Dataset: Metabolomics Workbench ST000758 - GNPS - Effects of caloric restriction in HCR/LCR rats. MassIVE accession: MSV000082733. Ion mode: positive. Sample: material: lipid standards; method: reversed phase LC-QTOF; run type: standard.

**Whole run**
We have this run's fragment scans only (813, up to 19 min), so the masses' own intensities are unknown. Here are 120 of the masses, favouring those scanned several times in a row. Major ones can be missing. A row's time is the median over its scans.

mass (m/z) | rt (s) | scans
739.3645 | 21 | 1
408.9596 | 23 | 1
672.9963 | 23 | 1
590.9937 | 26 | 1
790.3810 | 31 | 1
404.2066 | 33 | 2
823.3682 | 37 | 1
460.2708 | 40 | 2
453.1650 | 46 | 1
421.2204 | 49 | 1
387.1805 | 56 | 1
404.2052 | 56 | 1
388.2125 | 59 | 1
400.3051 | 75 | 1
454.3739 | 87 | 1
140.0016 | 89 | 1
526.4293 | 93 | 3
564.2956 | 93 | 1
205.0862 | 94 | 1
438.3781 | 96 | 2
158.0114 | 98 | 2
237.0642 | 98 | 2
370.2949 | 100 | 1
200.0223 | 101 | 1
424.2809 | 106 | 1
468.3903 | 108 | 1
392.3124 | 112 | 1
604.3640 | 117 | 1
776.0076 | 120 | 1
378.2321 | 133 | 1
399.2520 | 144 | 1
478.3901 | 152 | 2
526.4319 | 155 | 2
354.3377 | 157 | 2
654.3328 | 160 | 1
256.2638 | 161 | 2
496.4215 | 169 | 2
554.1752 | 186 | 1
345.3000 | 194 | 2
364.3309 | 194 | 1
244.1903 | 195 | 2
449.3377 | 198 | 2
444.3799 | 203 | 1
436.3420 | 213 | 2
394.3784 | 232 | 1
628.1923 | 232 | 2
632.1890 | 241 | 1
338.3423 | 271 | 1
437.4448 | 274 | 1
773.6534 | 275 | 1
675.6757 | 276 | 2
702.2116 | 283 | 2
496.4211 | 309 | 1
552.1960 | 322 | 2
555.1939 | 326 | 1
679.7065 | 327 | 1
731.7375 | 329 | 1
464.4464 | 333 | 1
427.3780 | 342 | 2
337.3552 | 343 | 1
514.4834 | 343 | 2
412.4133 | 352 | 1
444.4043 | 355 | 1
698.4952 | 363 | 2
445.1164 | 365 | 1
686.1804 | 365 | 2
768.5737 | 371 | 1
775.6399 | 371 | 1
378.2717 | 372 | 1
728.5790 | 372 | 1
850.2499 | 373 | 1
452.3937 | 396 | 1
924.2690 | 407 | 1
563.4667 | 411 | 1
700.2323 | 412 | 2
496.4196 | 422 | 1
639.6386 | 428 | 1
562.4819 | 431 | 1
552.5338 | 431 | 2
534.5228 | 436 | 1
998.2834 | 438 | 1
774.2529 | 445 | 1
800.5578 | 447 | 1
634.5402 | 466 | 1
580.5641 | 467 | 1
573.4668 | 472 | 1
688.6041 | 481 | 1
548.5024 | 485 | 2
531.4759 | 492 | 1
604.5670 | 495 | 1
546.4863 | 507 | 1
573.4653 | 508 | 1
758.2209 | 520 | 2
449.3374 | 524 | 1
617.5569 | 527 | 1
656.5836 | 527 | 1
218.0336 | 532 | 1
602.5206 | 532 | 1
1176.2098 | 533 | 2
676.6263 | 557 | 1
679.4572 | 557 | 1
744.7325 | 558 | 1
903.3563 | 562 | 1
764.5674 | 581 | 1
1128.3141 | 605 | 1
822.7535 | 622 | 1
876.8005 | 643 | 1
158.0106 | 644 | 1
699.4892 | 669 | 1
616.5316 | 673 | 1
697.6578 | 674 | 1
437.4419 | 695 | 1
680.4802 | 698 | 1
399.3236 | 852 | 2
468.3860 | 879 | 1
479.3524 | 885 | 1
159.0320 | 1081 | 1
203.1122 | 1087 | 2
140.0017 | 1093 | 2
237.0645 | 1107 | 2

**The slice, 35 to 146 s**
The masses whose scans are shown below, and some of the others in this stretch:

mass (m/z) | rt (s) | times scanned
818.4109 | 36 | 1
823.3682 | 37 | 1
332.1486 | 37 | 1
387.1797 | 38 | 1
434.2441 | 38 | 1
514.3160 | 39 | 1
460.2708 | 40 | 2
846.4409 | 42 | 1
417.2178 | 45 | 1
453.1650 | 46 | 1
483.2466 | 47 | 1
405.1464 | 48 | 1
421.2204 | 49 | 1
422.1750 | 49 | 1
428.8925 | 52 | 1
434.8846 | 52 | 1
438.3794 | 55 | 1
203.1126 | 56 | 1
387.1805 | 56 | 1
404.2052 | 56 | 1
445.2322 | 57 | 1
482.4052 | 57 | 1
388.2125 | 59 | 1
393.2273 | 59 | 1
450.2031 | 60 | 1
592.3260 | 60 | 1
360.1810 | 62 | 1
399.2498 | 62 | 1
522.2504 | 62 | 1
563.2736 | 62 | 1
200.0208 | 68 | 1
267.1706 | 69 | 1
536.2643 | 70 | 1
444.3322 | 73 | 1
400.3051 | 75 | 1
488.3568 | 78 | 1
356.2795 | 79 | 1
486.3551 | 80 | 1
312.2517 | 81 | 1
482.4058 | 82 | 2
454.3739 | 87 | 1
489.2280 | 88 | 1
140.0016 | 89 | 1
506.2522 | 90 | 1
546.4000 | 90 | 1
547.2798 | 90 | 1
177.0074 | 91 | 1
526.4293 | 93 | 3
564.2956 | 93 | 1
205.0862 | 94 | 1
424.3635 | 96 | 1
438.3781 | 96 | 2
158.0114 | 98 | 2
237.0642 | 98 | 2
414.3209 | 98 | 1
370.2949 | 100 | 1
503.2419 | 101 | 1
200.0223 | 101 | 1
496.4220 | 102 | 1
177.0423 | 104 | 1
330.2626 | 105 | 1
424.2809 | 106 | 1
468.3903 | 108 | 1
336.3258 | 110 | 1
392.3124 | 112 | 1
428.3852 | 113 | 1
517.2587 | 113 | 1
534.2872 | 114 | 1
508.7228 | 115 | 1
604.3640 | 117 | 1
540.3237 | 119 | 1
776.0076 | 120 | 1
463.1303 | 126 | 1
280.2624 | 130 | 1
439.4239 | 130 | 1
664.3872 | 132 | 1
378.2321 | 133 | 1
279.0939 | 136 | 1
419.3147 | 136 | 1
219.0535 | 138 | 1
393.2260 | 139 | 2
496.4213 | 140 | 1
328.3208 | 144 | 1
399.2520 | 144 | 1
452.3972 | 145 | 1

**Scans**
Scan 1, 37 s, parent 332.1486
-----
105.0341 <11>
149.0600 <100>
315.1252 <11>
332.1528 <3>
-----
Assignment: [M+NH4]+ of C18H18O5, probably Diethylene glycol dibenzoate, O=C(OCCOCCOC(=O)c1ccccc1)c1ccccc1. (p = 0.87). Likely class: Benzene and substituted derivatives.
Possible structures for C18H18O5 [M+NH4]+ (probability): 87% Diethylene glycol dibenzoate, O=C(OCCOCCOC(=O)c1ccccc1)c1ccccc1; 13% other

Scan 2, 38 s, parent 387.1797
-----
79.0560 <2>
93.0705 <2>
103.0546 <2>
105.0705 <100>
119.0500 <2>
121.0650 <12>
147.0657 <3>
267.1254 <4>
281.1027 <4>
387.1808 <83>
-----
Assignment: Ion C22H27O6+, likely [M+H]+ of C22H26O6; structure open. (p = 0.91).
Possible structures for C22H26O6 [M+H]+ (probability): 51% Cc1ccc(C2OC3COC(c4ccc(C)cc4)OC3C(C(O)CO)O2)cc1; 5% Cc1ccc(C2OCC(C3OC(c4ccc(C)cc4)OC3C(O)CO)O2)cc1; 4% Cc1ccc(C2OCC(C(O)C(O)C3COC(c4ccc(C)cc4)O3)O2)cc1; 40% other

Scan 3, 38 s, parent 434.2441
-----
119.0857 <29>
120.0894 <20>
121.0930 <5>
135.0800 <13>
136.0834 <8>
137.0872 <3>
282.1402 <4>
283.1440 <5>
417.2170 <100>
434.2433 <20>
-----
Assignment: Losses from the precursor: NH3 to 417.2170. By mass alone: 119.0857 C9H11+. Formula candidates: C26H32N3O3+, score 0.84. If right, neutral C26H31N3O3, [M+H]+. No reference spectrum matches.

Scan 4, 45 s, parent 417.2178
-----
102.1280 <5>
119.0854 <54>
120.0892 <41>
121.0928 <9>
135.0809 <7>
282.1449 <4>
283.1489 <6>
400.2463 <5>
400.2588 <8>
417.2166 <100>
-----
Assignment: By mass alone: 135.0809 C9H11O+, 119.0854 C9H11+, 102.1280 C6H16N+. Formula candidates: C26H29N2O3+, score 0.59. If right, neutral C26H28N2O3, [M+H]+. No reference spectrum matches.

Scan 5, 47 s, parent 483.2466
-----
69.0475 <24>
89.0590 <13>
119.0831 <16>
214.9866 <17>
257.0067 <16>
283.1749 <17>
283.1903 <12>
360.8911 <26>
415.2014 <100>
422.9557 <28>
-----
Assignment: By mass alone: 89.0590 C4H9O2+. Formula candidates: C23H41NaO7P+, score 0.33. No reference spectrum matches.

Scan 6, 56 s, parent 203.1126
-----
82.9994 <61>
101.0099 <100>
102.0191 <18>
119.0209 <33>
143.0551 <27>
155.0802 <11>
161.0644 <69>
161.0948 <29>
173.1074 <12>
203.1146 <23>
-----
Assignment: By mass alone: 102.0191 C3H4NO3+. No confident formula. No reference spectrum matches.

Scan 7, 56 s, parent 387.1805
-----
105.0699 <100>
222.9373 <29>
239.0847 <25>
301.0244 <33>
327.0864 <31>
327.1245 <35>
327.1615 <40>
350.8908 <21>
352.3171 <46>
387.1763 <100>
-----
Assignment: Losses from the precursor: C2H4O2 to 327.1615. By mass alone: 105.0699 C8H9+. No confident formula. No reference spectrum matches.

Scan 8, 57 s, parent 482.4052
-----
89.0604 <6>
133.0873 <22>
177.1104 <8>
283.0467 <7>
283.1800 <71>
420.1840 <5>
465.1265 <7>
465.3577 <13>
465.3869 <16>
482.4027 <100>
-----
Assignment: Tentative composition C25H56NO7+. This scan alone may not settle the call.

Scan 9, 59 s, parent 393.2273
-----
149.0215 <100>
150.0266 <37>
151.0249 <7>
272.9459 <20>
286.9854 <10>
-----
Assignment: Tentative composition C22H33O6+. This scan alone may not settle the call.

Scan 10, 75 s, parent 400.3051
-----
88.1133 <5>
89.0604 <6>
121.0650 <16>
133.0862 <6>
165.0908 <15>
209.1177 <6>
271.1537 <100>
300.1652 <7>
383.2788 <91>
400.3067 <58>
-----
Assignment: The ion is C22H42NO5+. (p = 1.00) Likely class: Benzene and substituted derivatives.

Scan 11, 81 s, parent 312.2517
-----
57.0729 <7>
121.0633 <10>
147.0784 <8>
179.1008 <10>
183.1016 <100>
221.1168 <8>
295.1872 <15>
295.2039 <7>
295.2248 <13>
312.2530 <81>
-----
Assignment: Losses from the precursor: NH3 to 295.2248. Formula candidates: C18H34NO3+, score 0.10. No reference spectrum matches.

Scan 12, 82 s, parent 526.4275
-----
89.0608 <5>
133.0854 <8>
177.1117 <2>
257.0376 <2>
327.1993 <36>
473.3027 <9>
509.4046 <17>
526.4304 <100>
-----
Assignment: Ion C27H60NO8+, likely [M+NH4]+ of C27H56O8; structure open. (p = 0.89)

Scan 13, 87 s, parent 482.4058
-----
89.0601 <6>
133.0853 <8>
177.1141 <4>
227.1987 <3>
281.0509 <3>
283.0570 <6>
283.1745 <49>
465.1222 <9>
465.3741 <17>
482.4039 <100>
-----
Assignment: Ion C25H56NO7+, likely [M+NH4]+ of C25H52O7; structure open. This scan alone may not settle the call. (p = 0.85).
Possible structures for C25H52O7 [M+NH4]+ (probability): 20% CCCCCCCCCCCCCOCCOCCOCCOCCOCCOCCO; 8% CCCCCCCCCCCC(C)OCCOCCOCCOCCOCCOCCO (in silico); 72% other

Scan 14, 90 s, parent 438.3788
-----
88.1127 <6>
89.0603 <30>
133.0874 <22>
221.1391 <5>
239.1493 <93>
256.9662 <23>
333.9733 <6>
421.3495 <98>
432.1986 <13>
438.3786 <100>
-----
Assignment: By mass alone: 89.0603 C4H9O2+, 88.1127 C5H14N+. Often a marker: 89.0603 (polyethylene glycol unit); isomers are possible. No confident formula. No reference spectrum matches.

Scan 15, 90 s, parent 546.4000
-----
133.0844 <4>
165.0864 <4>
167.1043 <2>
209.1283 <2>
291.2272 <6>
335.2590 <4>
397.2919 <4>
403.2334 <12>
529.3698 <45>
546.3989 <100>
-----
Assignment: Tentative composition C29H56NO8+. This scan alone may not settle the call.

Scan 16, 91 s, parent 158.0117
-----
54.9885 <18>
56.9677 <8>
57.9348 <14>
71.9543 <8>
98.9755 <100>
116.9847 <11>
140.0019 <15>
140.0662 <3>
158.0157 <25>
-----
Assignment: Reads as inorganic or metal-containing ion. (p = 0.80)

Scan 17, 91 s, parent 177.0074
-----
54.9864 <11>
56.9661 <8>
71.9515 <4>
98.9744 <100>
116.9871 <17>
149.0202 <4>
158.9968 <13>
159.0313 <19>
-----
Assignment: Reads as metal adduct ion. (p = 0.59)

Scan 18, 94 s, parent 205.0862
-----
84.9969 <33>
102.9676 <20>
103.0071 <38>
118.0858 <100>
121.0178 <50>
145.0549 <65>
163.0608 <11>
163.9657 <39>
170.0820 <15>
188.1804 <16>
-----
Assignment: Tentative composition C12H13O3+. The call may need more than this one scan. Much of the strong signal is not assigned to this ion.

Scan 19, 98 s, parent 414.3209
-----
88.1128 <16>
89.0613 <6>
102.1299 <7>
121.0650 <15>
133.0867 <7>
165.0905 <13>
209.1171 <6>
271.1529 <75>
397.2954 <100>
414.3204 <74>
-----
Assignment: The ion is C23H44NO5+. (p = 1.00)

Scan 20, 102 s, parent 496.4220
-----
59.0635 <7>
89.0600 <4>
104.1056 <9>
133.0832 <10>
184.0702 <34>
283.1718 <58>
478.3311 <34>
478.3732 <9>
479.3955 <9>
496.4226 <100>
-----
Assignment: Losses from the precursor: NH3 to 479.3955. By mass alone: 89.0600 C4H9O2+. No confident formula. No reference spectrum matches.

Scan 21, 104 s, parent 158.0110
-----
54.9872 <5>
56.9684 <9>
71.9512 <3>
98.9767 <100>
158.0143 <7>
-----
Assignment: Reads as inorganic or metal-containing ion. (p = 0.80)

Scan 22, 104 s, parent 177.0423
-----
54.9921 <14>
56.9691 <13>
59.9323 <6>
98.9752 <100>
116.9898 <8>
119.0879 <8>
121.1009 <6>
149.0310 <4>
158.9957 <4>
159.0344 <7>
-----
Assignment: Reads as metal adduct ion. (p = 0.84)

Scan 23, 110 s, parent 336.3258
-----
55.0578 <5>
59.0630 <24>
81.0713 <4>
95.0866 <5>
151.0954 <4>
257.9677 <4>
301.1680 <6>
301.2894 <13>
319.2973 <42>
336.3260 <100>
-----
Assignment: Losses from the precursor: H2O + NH3 to 301.2894. Tentative composition C22H42NO+. This scan alone may not settle the call.

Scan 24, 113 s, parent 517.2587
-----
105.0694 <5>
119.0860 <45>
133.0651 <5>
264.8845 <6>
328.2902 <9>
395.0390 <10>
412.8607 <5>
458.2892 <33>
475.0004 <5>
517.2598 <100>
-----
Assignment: By mass alone: 119.0860 C9H11+, 105.0694 C8H9+. No confident formula. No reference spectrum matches.

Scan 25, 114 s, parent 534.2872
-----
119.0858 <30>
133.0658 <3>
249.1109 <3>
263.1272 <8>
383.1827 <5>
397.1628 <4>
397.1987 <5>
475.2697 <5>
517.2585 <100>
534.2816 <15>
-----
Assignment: By mass alone: 119.0858 C9H11+. No confident formula. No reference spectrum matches.

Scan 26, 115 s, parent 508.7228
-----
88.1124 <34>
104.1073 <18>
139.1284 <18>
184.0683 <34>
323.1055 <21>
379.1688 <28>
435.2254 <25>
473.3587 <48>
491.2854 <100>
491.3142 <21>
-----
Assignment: By mass alone: 104.1073 C5H14NO+, 88.1124 C5H14N+. Often a marker: 104.1073 (choline); isomers are possible. No confident formula. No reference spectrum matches.

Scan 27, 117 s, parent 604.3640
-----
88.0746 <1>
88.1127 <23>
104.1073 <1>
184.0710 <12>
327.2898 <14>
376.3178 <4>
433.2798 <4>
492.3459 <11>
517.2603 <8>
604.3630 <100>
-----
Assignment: By mass alone: 104.1073 C5H14NO+, 88.1127 C5H14N+. No confident formula. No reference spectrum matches.

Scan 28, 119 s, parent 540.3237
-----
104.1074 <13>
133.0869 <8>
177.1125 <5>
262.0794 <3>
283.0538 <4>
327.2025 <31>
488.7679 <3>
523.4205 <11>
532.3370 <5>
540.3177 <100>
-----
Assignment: By mass alone: 133.0869 C6H13O3+, 104.1074 C5H14NO+. Often a marker: 133.0869 (polyethylene glycol unit), 104.1074 (choline); isomers are possible. No confident formula. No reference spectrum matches.

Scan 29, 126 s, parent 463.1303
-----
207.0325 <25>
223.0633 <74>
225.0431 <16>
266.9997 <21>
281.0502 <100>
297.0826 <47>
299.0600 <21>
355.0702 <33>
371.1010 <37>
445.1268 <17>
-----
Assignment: No confident formula. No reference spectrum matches.

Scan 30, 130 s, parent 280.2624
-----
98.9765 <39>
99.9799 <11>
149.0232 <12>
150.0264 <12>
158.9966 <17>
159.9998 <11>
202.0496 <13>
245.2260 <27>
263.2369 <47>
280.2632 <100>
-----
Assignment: Losses from the precursor: NH3 to 263.2369, H2O + NH3 to 245.2260. Tentative composition C18H34NO+. This scan alone may not settle the call.

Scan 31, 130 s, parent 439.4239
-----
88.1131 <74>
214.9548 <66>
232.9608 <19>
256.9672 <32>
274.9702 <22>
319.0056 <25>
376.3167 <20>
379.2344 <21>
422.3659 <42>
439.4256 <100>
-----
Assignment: By mass alone: 88.1131 C5H14N+. No confident formula. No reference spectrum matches.

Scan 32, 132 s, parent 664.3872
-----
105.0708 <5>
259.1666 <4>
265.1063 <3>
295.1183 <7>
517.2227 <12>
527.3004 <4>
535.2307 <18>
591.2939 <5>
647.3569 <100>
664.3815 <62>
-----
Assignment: By mass alone: 105.0708 C8H9+. No confident formula. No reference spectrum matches.

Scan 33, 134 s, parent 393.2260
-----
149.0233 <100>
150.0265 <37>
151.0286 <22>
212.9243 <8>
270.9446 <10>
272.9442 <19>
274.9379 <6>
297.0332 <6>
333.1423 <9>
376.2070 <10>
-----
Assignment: Tentative composition C22H33O6+. (p = 0.59)

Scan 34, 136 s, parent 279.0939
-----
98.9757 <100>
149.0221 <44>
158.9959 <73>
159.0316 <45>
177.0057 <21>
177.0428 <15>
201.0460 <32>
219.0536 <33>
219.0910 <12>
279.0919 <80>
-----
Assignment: The ion is C18H16OP+. Much of the strong signal is not assigned to this ion.

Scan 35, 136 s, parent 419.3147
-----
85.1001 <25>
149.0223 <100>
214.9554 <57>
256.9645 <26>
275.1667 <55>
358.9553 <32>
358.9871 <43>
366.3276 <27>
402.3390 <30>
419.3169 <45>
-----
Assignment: Ion C26H43O4+, likely [M+H]+ of C26H42O4; structure open. Much of the strong signal is not assigned to this ion.

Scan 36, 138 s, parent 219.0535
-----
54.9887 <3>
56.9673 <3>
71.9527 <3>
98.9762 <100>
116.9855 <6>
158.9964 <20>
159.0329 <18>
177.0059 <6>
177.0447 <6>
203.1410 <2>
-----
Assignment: Reads as metal adduct ion. (p = 0.60)

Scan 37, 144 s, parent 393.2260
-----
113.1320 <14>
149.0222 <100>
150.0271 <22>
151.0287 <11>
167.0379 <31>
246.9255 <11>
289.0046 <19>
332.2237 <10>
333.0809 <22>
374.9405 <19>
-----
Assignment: Tentative composition C22H33O6+. This scan alone may not settle the call.

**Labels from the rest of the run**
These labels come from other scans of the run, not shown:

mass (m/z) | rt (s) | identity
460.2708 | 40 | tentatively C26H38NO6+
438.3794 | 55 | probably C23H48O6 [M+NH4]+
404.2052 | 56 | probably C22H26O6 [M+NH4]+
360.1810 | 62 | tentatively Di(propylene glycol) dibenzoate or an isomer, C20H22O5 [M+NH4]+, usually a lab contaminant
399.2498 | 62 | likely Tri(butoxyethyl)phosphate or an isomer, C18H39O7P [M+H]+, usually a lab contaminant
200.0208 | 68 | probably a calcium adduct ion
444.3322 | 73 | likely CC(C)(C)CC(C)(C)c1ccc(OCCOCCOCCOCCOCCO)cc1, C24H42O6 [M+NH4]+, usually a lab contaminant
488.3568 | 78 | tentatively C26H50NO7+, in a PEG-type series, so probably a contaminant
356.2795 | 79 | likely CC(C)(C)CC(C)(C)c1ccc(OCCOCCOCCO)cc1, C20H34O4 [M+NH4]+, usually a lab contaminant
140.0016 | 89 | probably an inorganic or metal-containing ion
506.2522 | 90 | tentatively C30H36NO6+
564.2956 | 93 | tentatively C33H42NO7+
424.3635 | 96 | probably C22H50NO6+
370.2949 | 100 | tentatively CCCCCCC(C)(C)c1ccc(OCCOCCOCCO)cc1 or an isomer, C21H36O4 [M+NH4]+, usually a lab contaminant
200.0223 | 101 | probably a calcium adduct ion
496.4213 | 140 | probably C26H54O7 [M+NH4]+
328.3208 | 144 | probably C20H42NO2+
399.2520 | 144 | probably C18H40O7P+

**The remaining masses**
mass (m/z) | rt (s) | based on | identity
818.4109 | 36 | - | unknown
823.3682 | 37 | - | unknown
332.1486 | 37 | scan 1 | likely Diethylene glycol dibenzoate, C18H18O5 [M+NH4]+, usually a lab contaminant
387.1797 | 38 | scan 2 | probably C22H26O6 [M+H]+
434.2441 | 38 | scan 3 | unknown
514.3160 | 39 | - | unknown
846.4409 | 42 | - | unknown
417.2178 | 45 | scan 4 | unknown
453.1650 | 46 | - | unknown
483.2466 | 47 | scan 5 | unknown
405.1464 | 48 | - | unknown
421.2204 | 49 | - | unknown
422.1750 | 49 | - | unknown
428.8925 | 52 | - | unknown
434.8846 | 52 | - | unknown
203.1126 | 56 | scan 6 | unknown
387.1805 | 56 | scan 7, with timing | probably [M+H]+ of the molecule that gives 404.2052 (C22H26O6)
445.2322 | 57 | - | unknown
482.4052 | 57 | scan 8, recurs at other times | tentatively C25H56NO7+ (perhaps background, or a peak's tail)
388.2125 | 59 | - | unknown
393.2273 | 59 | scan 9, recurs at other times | tentatively C22H33O6+ (perhaps background, or a peak's tail)
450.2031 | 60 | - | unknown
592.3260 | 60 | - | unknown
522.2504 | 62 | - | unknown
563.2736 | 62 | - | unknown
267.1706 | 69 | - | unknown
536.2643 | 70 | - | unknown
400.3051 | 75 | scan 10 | C22H42NO5+, in a PEG-type series, so probably a contaminant
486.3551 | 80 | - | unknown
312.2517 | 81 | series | probably an ethoxylated polymer, one of a series 44.026 Da apart in neutral mass
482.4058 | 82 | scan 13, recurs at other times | probably C25H52O7 [M+NH4]+ (perhaps background, or a peak's tail)
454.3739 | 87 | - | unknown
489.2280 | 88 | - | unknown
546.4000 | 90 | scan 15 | tentatively C29H56NO8+, in a PEG-type series, so probably a contaminant
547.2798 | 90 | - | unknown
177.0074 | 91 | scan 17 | probably a metal adduct ion
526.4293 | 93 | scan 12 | probably C27H56O8 [M+NH4]+
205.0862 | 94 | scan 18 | tentatively C12H13O3+ (the spectrum may be mixed)
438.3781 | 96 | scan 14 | unknown
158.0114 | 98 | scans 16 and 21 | probably an inorganic or metal-containing ion
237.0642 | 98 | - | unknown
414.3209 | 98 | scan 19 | C23H44NO5+, in a PEG-type series, so probably a contaminant
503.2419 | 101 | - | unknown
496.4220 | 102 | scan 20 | unknown
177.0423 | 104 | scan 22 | probably a metal adduct ion
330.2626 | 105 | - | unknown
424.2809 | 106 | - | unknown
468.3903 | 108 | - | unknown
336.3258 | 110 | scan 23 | tentatively C22H42NO+
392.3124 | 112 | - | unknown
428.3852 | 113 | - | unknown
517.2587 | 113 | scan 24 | unknown
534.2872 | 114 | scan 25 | unknown
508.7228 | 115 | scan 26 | unknown
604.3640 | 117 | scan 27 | unknown
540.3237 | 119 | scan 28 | unknown
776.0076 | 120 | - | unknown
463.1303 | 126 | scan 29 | unknown
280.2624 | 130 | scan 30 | tentatively C18H34NO+
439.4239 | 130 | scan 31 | unknown
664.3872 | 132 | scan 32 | unknown
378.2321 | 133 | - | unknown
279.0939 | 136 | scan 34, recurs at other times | probably C18H16OP+ (the spectrum may be mixed) (perhaps background, or a peak's tail)
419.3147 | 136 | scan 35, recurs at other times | probably C26H42O4 [M+H]+ (the spectrum may be mixed) (perhaps background, or a peak's tail)
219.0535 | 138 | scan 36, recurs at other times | probably a metal adduct ion (perhaps background, or a peak's tail)
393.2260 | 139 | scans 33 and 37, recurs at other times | tentatively C22H33O6+ (perhaps background, or a peak's tail)
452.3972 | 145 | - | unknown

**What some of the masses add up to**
- At 56 s, 2 masses probably come from one molecule, C22H26O6: 404.2052 [M+NH4]+ and 387.1805 [M+H]+.